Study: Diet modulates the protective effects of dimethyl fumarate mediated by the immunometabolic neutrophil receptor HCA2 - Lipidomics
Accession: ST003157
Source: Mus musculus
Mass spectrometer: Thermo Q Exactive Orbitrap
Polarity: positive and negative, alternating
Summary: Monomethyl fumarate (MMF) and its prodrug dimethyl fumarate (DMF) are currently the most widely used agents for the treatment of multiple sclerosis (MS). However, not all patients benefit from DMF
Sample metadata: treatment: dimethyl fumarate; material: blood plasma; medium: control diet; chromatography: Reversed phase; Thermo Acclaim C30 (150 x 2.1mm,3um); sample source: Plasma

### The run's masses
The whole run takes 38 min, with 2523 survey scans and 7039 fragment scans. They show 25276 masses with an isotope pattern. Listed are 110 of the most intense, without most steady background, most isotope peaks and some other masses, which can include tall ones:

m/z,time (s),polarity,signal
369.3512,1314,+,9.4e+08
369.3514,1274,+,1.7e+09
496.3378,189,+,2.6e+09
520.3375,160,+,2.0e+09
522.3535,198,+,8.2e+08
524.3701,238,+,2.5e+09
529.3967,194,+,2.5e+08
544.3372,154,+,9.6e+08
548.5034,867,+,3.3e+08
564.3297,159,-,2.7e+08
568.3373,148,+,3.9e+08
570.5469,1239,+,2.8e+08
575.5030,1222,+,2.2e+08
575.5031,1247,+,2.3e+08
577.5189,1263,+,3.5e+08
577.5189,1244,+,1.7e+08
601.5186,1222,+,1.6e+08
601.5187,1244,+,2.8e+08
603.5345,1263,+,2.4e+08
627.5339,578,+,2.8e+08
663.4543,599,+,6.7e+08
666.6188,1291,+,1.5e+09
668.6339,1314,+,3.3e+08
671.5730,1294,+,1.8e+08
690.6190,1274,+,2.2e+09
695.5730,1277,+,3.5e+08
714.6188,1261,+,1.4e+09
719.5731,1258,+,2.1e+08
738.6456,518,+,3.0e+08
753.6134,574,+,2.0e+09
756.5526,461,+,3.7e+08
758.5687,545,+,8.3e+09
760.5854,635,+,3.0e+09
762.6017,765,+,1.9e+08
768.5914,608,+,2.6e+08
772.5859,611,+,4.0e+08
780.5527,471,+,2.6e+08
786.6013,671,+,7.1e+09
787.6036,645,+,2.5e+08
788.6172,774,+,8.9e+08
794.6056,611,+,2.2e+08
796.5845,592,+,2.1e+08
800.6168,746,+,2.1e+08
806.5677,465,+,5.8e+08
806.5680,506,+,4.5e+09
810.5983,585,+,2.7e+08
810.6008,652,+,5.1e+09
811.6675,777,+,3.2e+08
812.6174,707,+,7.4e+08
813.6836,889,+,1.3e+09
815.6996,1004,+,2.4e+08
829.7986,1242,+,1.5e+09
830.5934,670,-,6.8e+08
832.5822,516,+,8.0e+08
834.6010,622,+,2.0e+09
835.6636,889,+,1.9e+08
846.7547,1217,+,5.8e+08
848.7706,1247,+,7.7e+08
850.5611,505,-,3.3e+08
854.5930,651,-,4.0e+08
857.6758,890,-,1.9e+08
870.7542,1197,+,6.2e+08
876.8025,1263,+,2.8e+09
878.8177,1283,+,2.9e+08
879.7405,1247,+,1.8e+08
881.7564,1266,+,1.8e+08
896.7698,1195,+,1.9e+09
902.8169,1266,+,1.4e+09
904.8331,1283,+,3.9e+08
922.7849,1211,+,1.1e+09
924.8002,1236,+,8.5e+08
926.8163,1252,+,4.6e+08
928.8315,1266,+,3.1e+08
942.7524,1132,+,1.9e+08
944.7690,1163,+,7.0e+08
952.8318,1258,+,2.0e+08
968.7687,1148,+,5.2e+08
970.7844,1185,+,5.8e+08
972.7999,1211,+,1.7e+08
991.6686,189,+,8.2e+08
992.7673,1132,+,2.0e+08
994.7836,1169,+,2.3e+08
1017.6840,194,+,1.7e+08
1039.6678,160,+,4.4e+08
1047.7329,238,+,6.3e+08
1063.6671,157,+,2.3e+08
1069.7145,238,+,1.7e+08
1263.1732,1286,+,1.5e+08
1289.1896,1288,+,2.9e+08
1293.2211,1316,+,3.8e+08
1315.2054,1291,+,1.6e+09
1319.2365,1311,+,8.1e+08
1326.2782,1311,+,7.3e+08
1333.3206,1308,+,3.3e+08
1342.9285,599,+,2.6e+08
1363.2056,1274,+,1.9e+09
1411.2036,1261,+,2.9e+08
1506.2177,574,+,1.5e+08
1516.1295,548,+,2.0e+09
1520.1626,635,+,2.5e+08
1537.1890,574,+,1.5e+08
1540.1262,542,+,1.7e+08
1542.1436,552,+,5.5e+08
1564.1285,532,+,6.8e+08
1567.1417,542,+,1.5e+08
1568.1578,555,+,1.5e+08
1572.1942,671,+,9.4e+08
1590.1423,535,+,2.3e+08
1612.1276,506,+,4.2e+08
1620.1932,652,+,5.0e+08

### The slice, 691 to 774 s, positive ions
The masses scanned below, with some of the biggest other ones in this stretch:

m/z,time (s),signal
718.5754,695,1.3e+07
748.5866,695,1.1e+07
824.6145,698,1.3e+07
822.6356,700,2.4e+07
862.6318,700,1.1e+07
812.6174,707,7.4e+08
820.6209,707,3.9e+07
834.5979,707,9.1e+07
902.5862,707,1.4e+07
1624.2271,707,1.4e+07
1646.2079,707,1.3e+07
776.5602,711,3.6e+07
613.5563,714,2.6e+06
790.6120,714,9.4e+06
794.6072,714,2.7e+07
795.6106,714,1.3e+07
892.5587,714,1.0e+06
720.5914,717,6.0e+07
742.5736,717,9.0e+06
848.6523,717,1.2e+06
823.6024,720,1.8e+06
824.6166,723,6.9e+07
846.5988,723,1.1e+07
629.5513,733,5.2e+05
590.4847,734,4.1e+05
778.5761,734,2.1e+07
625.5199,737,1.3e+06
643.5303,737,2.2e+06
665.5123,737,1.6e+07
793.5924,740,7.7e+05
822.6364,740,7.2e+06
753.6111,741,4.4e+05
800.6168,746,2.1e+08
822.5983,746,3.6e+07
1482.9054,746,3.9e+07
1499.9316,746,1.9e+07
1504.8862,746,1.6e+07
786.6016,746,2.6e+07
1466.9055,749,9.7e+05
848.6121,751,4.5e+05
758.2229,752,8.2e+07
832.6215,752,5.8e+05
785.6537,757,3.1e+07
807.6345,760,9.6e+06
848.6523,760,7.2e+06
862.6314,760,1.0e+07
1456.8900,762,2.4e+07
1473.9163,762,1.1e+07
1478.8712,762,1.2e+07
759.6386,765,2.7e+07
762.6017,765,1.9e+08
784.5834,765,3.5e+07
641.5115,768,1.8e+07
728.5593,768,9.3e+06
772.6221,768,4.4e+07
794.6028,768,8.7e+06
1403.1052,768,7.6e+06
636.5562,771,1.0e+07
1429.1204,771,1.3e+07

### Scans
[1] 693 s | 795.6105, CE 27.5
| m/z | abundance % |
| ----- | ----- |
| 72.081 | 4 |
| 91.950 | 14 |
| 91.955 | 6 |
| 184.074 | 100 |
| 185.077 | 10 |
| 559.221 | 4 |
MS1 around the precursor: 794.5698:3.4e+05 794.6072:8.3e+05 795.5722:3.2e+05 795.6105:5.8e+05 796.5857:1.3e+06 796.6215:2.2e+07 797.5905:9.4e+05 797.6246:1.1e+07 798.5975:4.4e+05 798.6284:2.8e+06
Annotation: Probably PC O-38:5, C46H84NO7P, as [M+H]+. The selected precursor is its M+1 isotope peak.

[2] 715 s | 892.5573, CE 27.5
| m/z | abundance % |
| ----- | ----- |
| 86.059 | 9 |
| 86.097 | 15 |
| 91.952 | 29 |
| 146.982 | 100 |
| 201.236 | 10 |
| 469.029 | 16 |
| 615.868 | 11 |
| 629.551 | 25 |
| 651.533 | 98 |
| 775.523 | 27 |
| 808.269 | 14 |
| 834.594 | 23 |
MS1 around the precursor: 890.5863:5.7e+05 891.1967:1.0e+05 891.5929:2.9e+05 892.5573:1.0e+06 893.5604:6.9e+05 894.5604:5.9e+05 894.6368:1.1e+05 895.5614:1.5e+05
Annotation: By mass alone: 86.097 C5H12N+, 86.059 C4H8NO+.

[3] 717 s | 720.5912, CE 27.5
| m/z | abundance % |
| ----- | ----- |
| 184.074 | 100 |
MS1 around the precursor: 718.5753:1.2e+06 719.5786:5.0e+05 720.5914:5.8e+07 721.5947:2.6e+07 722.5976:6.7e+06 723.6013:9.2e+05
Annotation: Probably PC O-32:0, C40H82NO7P, as [M+H]+.
Assigned peaks: 184.074: C5H15NO4P+

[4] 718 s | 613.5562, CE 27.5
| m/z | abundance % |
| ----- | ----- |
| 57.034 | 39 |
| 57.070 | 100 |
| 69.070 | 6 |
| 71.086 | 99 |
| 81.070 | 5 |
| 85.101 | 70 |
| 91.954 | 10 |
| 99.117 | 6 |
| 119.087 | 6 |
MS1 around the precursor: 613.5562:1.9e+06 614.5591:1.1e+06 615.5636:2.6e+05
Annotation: Ranked ion formulas (unconfirmed): C41H73O3+ 0.83. Top candidate: [M+H]+ of C41H72O3. Under C41H73O3+: peaks explained: 119.087 C9H11+, 99.117 C7H15+, 85.101 C6H13+, 81.070 C6H9+, 71.086 C5H11+, 69.070 C5H9+, 57.070 C4H9+, 57.034 C3H5O+.

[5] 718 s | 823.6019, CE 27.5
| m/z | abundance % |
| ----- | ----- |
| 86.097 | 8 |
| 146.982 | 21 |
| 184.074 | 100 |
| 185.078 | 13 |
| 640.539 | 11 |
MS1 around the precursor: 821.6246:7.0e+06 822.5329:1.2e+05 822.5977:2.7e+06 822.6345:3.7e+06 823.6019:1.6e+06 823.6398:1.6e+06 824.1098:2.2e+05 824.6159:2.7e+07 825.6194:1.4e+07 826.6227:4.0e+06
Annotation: Ion formula probably C46H84N2O8P+. Another ion of the same compound would help confirm this. The spectrum may be mixed.
Assigned peaks: 86.097: C5H12N+; 184.074: C5H15NO4P+

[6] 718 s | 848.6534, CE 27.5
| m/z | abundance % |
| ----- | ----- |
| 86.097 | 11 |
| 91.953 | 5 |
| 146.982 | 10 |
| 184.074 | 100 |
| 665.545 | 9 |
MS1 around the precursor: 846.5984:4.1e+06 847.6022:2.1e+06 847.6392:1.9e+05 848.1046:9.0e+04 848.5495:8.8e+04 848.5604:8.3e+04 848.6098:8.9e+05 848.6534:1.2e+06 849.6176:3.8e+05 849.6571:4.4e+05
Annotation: C50H91NO7P+; most likely C50H90NO7P as [M+H]+. No structure assigned. This scan alone may not settle the call.
Assigned peaks: 86.097: C5H12N+; 184.074: C5H15NO4P+

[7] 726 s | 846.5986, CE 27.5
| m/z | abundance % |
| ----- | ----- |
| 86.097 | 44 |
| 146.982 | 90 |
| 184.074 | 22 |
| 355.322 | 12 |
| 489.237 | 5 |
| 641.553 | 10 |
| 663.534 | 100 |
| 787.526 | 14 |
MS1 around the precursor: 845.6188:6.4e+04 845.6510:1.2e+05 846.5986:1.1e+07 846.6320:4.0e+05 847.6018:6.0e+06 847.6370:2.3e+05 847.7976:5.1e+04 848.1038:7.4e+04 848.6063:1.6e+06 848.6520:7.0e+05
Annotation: Ion formula probably C47H86NNaO8P+. Class: Glycerophospholipids.
Assigned peaks: 86.097: C5H12N+; 146.982: C2H5NaO4P+; 355.322: C22H43O3+; 489.237: C25H39NaO6P+; 787.526: C44H77NaO8P+ (C3H9N lost)

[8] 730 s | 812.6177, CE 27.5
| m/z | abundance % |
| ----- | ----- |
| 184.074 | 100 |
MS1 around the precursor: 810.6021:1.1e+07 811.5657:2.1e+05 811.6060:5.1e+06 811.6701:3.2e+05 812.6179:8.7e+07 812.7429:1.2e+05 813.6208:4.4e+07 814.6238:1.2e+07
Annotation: C46H87NO8P+; most likely C46H86NO8P as [M+H]+. No structure assigned. Class: Glycerophospholipids.
Assigned peaks: 184.074: C5H15NO4P+

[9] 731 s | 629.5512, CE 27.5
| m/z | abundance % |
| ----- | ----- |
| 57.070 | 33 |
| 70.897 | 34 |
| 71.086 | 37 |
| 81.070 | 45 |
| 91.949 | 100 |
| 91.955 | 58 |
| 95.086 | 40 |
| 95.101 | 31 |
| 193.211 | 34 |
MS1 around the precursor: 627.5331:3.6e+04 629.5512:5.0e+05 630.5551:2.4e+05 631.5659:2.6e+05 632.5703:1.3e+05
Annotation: Ion formula probably C41H73O4+. This scan alone may not settle the call. Some main peaks are unassigned, so the spectrum may be mixed.

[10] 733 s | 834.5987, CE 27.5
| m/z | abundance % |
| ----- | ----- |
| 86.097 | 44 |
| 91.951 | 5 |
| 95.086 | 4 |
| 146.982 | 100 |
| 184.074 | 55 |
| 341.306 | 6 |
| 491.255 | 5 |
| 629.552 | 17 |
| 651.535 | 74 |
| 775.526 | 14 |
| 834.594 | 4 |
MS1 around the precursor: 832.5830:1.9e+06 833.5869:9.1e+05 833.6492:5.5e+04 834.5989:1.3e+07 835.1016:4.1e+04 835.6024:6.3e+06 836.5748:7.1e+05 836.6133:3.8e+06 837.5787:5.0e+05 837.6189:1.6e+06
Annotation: Comes out with scan 8, and together they fit one molecule, C46H86NO8P, as [M+H]+ there and [M+Na]+ here. The ion is then C46H86NNaO8P+.
Assigned peaks: 86.097: C5H12N+; 95.086: C7H11+; 146.982: C2H5NaO4P+; 341.306: C21H41O3+; 491.255: C25H41NaO6P+; 775.526: C43H77NaO8P+ (C3H9N lost); 834.594: C46H86NNaO8P+ (precursor)

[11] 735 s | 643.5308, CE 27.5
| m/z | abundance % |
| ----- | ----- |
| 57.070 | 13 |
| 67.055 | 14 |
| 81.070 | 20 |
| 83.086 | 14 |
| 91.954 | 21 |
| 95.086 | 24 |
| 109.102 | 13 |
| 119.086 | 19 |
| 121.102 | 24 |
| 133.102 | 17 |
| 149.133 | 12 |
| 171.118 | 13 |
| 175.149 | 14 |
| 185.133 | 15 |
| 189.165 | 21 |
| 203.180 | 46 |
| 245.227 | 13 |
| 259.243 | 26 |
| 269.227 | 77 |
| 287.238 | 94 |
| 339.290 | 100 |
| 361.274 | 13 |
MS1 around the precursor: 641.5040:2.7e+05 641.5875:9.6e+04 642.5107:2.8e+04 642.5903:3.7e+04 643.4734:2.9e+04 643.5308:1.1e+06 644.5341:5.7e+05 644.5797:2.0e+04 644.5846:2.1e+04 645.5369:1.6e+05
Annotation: C41H71O5+; most likely C41H70O5 as [M+H]+. No structure assigned. This scan alone may not settle the call.
Assigned peaks: 57.070: C4H9+; 67.055: C5H7+; 81.070: C6H9+; 83.086: C6H11+; 95.086: C7H11+; 109.102: C8H13+; 119.086: C9H11+; 121.102: C9H13+; 133.102: C10H13+; 149.133: C11H17+; 171.118: C13H15+; 175.149: C13H19+; 185.133: C14H17+; 189.165: C14H21+; 203.180: C15H23+; 245.227: C18H29+; 259.243: C19H31+; 269.227: C20H29+; 287.238: C20H31O+; 339.290: C21H39O3+; 361.274: C23H37O3+

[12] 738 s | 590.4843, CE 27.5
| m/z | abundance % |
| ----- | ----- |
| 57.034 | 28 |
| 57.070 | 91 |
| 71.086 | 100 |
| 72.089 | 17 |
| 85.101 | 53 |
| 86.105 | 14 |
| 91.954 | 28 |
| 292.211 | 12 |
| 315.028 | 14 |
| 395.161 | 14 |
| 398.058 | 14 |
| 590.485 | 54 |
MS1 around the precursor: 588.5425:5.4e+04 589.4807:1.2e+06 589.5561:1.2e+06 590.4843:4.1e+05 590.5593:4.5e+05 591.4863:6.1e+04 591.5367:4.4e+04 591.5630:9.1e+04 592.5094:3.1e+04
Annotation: By mass alone: 85.101 C6H13+, 71.086 C5H11+, 57.070 C4H9+, 57.034 C3H5O+. The spectrum may be mixed.

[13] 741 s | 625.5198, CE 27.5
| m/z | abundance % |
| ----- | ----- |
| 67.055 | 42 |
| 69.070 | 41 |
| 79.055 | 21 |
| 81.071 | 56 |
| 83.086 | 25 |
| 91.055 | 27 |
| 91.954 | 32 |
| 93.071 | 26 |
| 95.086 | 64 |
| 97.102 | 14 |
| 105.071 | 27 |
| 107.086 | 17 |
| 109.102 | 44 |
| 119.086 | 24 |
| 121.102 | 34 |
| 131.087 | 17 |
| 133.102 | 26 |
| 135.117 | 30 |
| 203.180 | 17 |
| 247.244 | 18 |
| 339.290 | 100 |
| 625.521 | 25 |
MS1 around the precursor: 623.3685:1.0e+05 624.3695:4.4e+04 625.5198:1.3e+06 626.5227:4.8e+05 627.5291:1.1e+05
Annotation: Elutes with scan 11, and the two masses fit one molecule, C41H70O5, as [M+H]+ there and [M+H-H2O]+ here. That would make the ion C41H69O4+.
Assigned peaks: 67.055: C5H7+; 69.070: C5H9+; 79.055: C6H7+; 81.071: C6H9+; 83.086: C6H11+; 91.055: C7H7+; 93.071: C7H9+; 95.086: C7H11+; 97.102: C7H13+; 105.071: C8H9+; 107.086: C8H11+; 109.102: C8H13+; 119.086: C9H11+; 121.102: C9H13+; 131.087: C10H11+; 133.102: C10H13+; 135.117: C10H15+; 203.180: C15H23+; 247.244: C18H31+; 339.290: C21H39O3+; 625.521: C41H69O4+ (precursor)

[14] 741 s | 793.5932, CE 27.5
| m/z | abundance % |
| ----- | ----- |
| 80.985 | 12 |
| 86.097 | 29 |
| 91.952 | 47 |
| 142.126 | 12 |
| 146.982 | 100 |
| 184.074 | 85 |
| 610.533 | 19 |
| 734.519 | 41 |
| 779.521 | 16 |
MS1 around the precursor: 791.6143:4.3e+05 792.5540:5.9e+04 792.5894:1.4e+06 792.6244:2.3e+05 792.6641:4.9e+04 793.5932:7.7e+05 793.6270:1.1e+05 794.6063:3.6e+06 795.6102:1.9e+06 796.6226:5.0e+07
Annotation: Ion formula probably C46H83NO7P+. The selected precursor is its M+1 isotope peak.

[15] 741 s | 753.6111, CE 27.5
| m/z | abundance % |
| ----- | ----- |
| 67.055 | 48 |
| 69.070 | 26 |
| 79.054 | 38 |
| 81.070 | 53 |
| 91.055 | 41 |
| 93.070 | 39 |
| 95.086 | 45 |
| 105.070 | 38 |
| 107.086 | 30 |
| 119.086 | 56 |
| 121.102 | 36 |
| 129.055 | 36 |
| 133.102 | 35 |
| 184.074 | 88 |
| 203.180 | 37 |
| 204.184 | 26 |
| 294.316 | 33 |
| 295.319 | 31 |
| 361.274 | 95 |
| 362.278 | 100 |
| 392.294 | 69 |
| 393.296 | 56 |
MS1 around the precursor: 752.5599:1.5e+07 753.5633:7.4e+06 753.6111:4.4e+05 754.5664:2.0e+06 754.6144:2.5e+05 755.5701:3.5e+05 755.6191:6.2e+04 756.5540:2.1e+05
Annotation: By mass alone: 133.102 C10H13+, 121.102 C9H13+, 119.086 C9H11+, 107.086 C8H11+, 105.070 C8H9+, 95.086 C7H11+, 93.070 C7H9+, 91.055 C7H7+, 81.070 C6H9+, 79.054 C6H7+, 69.070 C5H9+, 67.055 C5H7+. Possible markers: 91.055 (benzyl or tropylium). The spectrum may be mixed.

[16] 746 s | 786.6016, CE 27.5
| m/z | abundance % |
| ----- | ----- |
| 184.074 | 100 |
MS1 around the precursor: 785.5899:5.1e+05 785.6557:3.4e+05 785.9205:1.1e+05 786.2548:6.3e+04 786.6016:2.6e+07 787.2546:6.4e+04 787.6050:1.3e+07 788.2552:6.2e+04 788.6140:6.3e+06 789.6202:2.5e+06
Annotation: Ion formula C44H85NO8P+; adduct and structure open. Class: Glycerophospholipids.
Assigned peaks: 184.074: C5H15NO4P+

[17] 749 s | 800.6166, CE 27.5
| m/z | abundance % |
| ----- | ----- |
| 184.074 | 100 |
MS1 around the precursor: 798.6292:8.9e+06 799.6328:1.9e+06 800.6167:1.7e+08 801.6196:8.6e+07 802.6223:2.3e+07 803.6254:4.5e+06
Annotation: C45H87NO8P+; most likely C45H86NO8P as [M+H]+. No structure assigned. Class: Glycerophospholipids.
Assigned peaks: 184.074: C5H15NO4P+

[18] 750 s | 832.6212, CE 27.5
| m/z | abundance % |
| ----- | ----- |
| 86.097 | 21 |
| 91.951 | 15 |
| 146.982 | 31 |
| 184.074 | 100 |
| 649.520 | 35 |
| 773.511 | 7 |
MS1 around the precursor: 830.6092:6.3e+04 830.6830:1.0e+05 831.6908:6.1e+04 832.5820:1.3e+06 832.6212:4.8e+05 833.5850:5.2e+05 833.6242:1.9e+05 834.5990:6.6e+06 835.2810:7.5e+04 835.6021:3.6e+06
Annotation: Ion formula probably C49H87NO7P+. The spectrum may be mixed.
Assigned peaks: 86.097: C5H12N+; 184.074: C5H15NO4P+

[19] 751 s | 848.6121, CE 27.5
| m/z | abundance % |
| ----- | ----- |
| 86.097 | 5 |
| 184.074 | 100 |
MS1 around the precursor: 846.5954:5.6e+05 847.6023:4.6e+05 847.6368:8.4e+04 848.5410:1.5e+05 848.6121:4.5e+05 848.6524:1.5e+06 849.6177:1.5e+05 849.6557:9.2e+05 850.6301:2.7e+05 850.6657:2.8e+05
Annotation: C49H87NO8P+; most likely C49H86NO8P as [M+H]+. No structure assigned. Class: Glycerophospholipids.
Assigned peaks: 86.097: C5H12N+; 184.074: C5H15NO4P+

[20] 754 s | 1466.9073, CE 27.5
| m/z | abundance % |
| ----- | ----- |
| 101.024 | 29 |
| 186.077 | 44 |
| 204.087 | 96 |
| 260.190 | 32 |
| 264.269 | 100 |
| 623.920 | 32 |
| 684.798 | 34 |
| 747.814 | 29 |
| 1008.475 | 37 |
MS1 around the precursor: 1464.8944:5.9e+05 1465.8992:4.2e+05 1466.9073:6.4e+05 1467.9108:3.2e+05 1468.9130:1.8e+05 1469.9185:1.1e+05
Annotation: C73H132N3O26+; most likely C73H131N3O26 as [M+H]+. No structure assigned.
Assigned peaks: 101.024: C4H5O3+; 186.077: C8H12NO4+; 204.087: C8H14NO5+; 260.190: C16H24N2O+•; 264.269: C18H34N+; 1008.475: C45H74N3O22+
Ranked candidates for C73H131N3O26 [M+H]+: GM2 d18:1/24:1, CCCCCCCCC=CCCCCCCCCCCCCCC(=O)NC(COC1OC(CO)C(OC2OC(CO)C(OC3OC(CO)C(O)C(O)C3NC(C)=O)C(OC3(C(=O)O)CC(O)C(NC(C)=O)C(C(O)C(O)CO)O3)C2O)C(O)C1O)C(O)C=CCCCCCCCCCCCCC: 0.39; GM2 d20:0/22:2, CCCCCC=CCC=CCCCCCCCCCCCC(=O)NC(COC1OC(CO)C(OC2OC(CO)C(OC3OC(CO)C(O)C(O)C3NC(C)=O)C(OC3(C(=O)O)CC(O)C(NC(C)=O)C(C(O)C(O)CO)O3)C2O)C(O)C1O)C(O)CCCCCCCCCCCCCCCCC: 0.04; none of these: 0.57

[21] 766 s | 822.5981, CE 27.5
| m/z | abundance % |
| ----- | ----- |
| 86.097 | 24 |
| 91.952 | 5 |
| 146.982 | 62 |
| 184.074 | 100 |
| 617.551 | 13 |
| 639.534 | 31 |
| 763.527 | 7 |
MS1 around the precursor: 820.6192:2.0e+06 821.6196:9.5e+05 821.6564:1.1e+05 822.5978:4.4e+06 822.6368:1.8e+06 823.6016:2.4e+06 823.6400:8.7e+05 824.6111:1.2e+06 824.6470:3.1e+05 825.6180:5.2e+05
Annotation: This mass peaks at the same time as that of scan 17, and together they fit one molecule, C45H86NO8P, as [M+H]+ there and [M+Na]+ here. That would make the ion C45H86NNaO8P+.
Assigned peaks: 86.097: C5H12N+; 146.982: C2H5NaO4P+; 763.527: C42H77NaO8P+ (C3H9N lost)

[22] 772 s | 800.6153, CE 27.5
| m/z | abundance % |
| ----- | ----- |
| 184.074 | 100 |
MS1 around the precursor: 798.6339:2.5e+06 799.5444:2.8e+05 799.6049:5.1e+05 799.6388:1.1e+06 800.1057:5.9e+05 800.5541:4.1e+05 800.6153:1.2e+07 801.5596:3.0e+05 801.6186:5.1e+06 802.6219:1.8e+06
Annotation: C45H87NO8P+; most likely C45H86NO8P as [M+H]+. No structure assigned. Class: Glycerophospholipids.
Assigned peaks: 184.074: C5H15NO4P+

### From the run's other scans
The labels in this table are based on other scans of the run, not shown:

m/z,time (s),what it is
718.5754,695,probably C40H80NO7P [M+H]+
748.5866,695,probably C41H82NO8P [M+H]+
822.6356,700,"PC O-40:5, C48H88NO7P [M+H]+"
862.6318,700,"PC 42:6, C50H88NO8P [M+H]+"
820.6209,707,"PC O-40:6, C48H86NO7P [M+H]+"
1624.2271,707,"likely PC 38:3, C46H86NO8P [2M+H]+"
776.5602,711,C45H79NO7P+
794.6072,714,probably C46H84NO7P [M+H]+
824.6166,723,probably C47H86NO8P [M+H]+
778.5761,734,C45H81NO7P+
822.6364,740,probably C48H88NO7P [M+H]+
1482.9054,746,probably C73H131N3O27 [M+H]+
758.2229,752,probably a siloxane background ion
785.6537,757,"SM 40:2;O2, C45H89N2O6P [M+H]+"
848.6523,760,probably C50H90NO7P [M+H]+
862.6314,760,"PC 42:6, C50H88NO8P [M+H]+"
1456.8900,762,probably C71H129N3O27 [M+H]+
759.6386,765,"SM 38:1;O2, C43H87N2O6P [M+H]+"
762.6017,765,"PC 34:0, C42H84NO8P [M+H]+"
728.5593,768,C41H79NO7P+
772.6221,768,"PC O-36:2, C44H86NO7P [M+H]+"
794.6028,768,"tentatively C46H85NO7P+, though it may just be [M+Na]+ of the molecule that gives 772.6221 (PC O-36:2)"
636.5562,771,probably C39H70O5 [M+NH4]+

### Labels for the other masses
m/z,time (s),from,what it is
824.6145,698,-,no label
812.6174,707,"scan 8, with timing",probably [M+H]+ of the molecule that gives 1624.2271 (likely PC 38:3)
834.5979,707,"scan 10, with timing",probably [M+Na]+ of the molecule that gives 1624.2271 (likely PC 38:3)
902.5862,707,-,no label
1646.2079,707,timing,probably [2M+Na]+ of the molecule that gives 1624.2271 (likely PC 38:3)
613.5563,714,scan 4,no label
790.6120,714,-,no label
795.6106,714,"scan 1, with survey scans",probably an isotope peak of 794.6072
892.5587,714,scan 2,no label
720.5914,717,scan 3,"likely PC O-32:0, C40H82NO7P [M+H]+"
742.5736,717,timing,probably [M+Na]+ of the molecule that gives 720.5914 (likely PC O-32:0)
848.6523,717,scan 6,probably C50H90NO7P [M+H]+
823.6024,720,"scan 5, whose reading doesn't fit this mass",no label
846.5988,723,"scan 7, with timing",probably [M+Na]+ of the molecule that gives 824.6166 (C47H86NO8P)
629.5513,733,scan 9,tentatively C41H73O4+ (the spectrum may be mixed)
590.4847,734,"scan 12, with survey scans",probably an isotope peak of 589.4807
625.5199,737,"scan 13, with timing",probably [M+H-H2O]+ of the molecule that gives 643.5303 (C41H70O5)
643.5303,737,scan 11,probably C41H70O5 [M+H]+
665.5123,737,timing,probably [M+Na]+ of the molecule that gives 643.5303 (C41H70O5)
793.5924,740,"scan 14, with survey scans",probably an isotope peak of 792.5888
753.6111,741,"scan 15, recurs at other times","no label (perhaps background, or a peak's tail)"
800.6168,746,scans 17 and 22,probably C45H86NO8P [M+H]+
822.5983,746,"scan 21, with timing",probably [M+Na]+ of the molecule that gives 800.6168 (C45H86NO8P)
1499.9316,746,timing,probably [M+NH4]+ of the molecule that gives 1482.9054 (C73H131N3O27)
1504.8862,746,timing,probably [M+Na]+ of the molecule that gives 1482.9054 (C73H131N3O27)
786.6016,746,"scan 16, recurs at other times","C44H85NO8P+ (perhaps background, or a peak's tail)"
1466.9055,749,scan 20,probably C73H131N3O26 [M+H]+
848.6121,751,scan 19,probably C49H86NO8P [M+H]+
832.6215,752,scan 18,tentatively C49H87NO7P+ (the spectrum may be mixed)
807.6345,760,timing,probably [M+Na]+ of the molecule that gives 785.6537 (SM 40:2;O2)
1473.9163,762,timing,probably [M+NH4]+ of the molecule that gives 1456.8900 (C71H129N3O27)
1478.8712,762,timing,probably [M+Na]+ of the molecule that gives 1456.8900 (C71H129N3O27)
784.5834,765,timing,probably [M+Na]+ of the molecule that gives 762.6017 (PC 34:0)
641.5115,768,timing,probably [M+Na]+ of the molecule that gives 636.5562 (C39H70O5)
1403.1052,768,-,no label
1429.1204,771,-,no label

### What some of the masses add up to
- At 707 s, 4 masses probably come from one molecule, likely PC 38:3 (C46H86NO8P): 1624.2271 [2M+H]+, 812.6174 [M+H]+, 834.5979 [M+Na]+ and 1646.2079 [2M+Na]+.
- At 717 s, 2 masses probably come from one molecule, likely PC O-32:0 (C40H82NO7P): 720.5914 [M+H]+ and 742.5736 [M+Na]+.
- At 723 s, 2 masses probably come from one molecule, C47H86NO8P: 824.6166 [M+H]+ and 846.5988 [M+Na]+.
- At 737 s, 3 masses probably come from one molecule, C41H70O5: 643.5303 [M+H]+, 665.5123 [M+Na]+ and 625.5199 [M+H-H2O]+.
- At 746 s, 2 masses probably come from one molecule, C45H86NO8P: 800.6168 [M+H]+ and 822.5983 [M+Na]+.
- At 746 s, 3 masses probably come from one molecule, C73H131N3O27: 1482.9054 [M+H]+, 1504.8862 [M+Na]+ and 1499.9316 [M+NH4]+.
- At 757 s, 2 masses probably come from one molecule, SM 40:2;O2 (C45H89N2O6P): 785.6537 [M+H]+ and 807.6345 [M+Na]+.
- At 762 s, 3 masses probably come from one molecule, C71H129N3O27: 1456.8900 [M+H]+, 1478.8712 [M+Na]+ and 1473.9163 [M+NH4]+.
- At 765 s, 2 masses probably come from one molecule, PC 34:0 (C42H84NO8P): 762.6017 [M+H]+ and 784.5834 [M+Na]+.
- At 771 s, 2 masses probably come from one molecule, C39H70O5: 636.5562 [M+NH4]+ and 641.5115 [M+Na]+.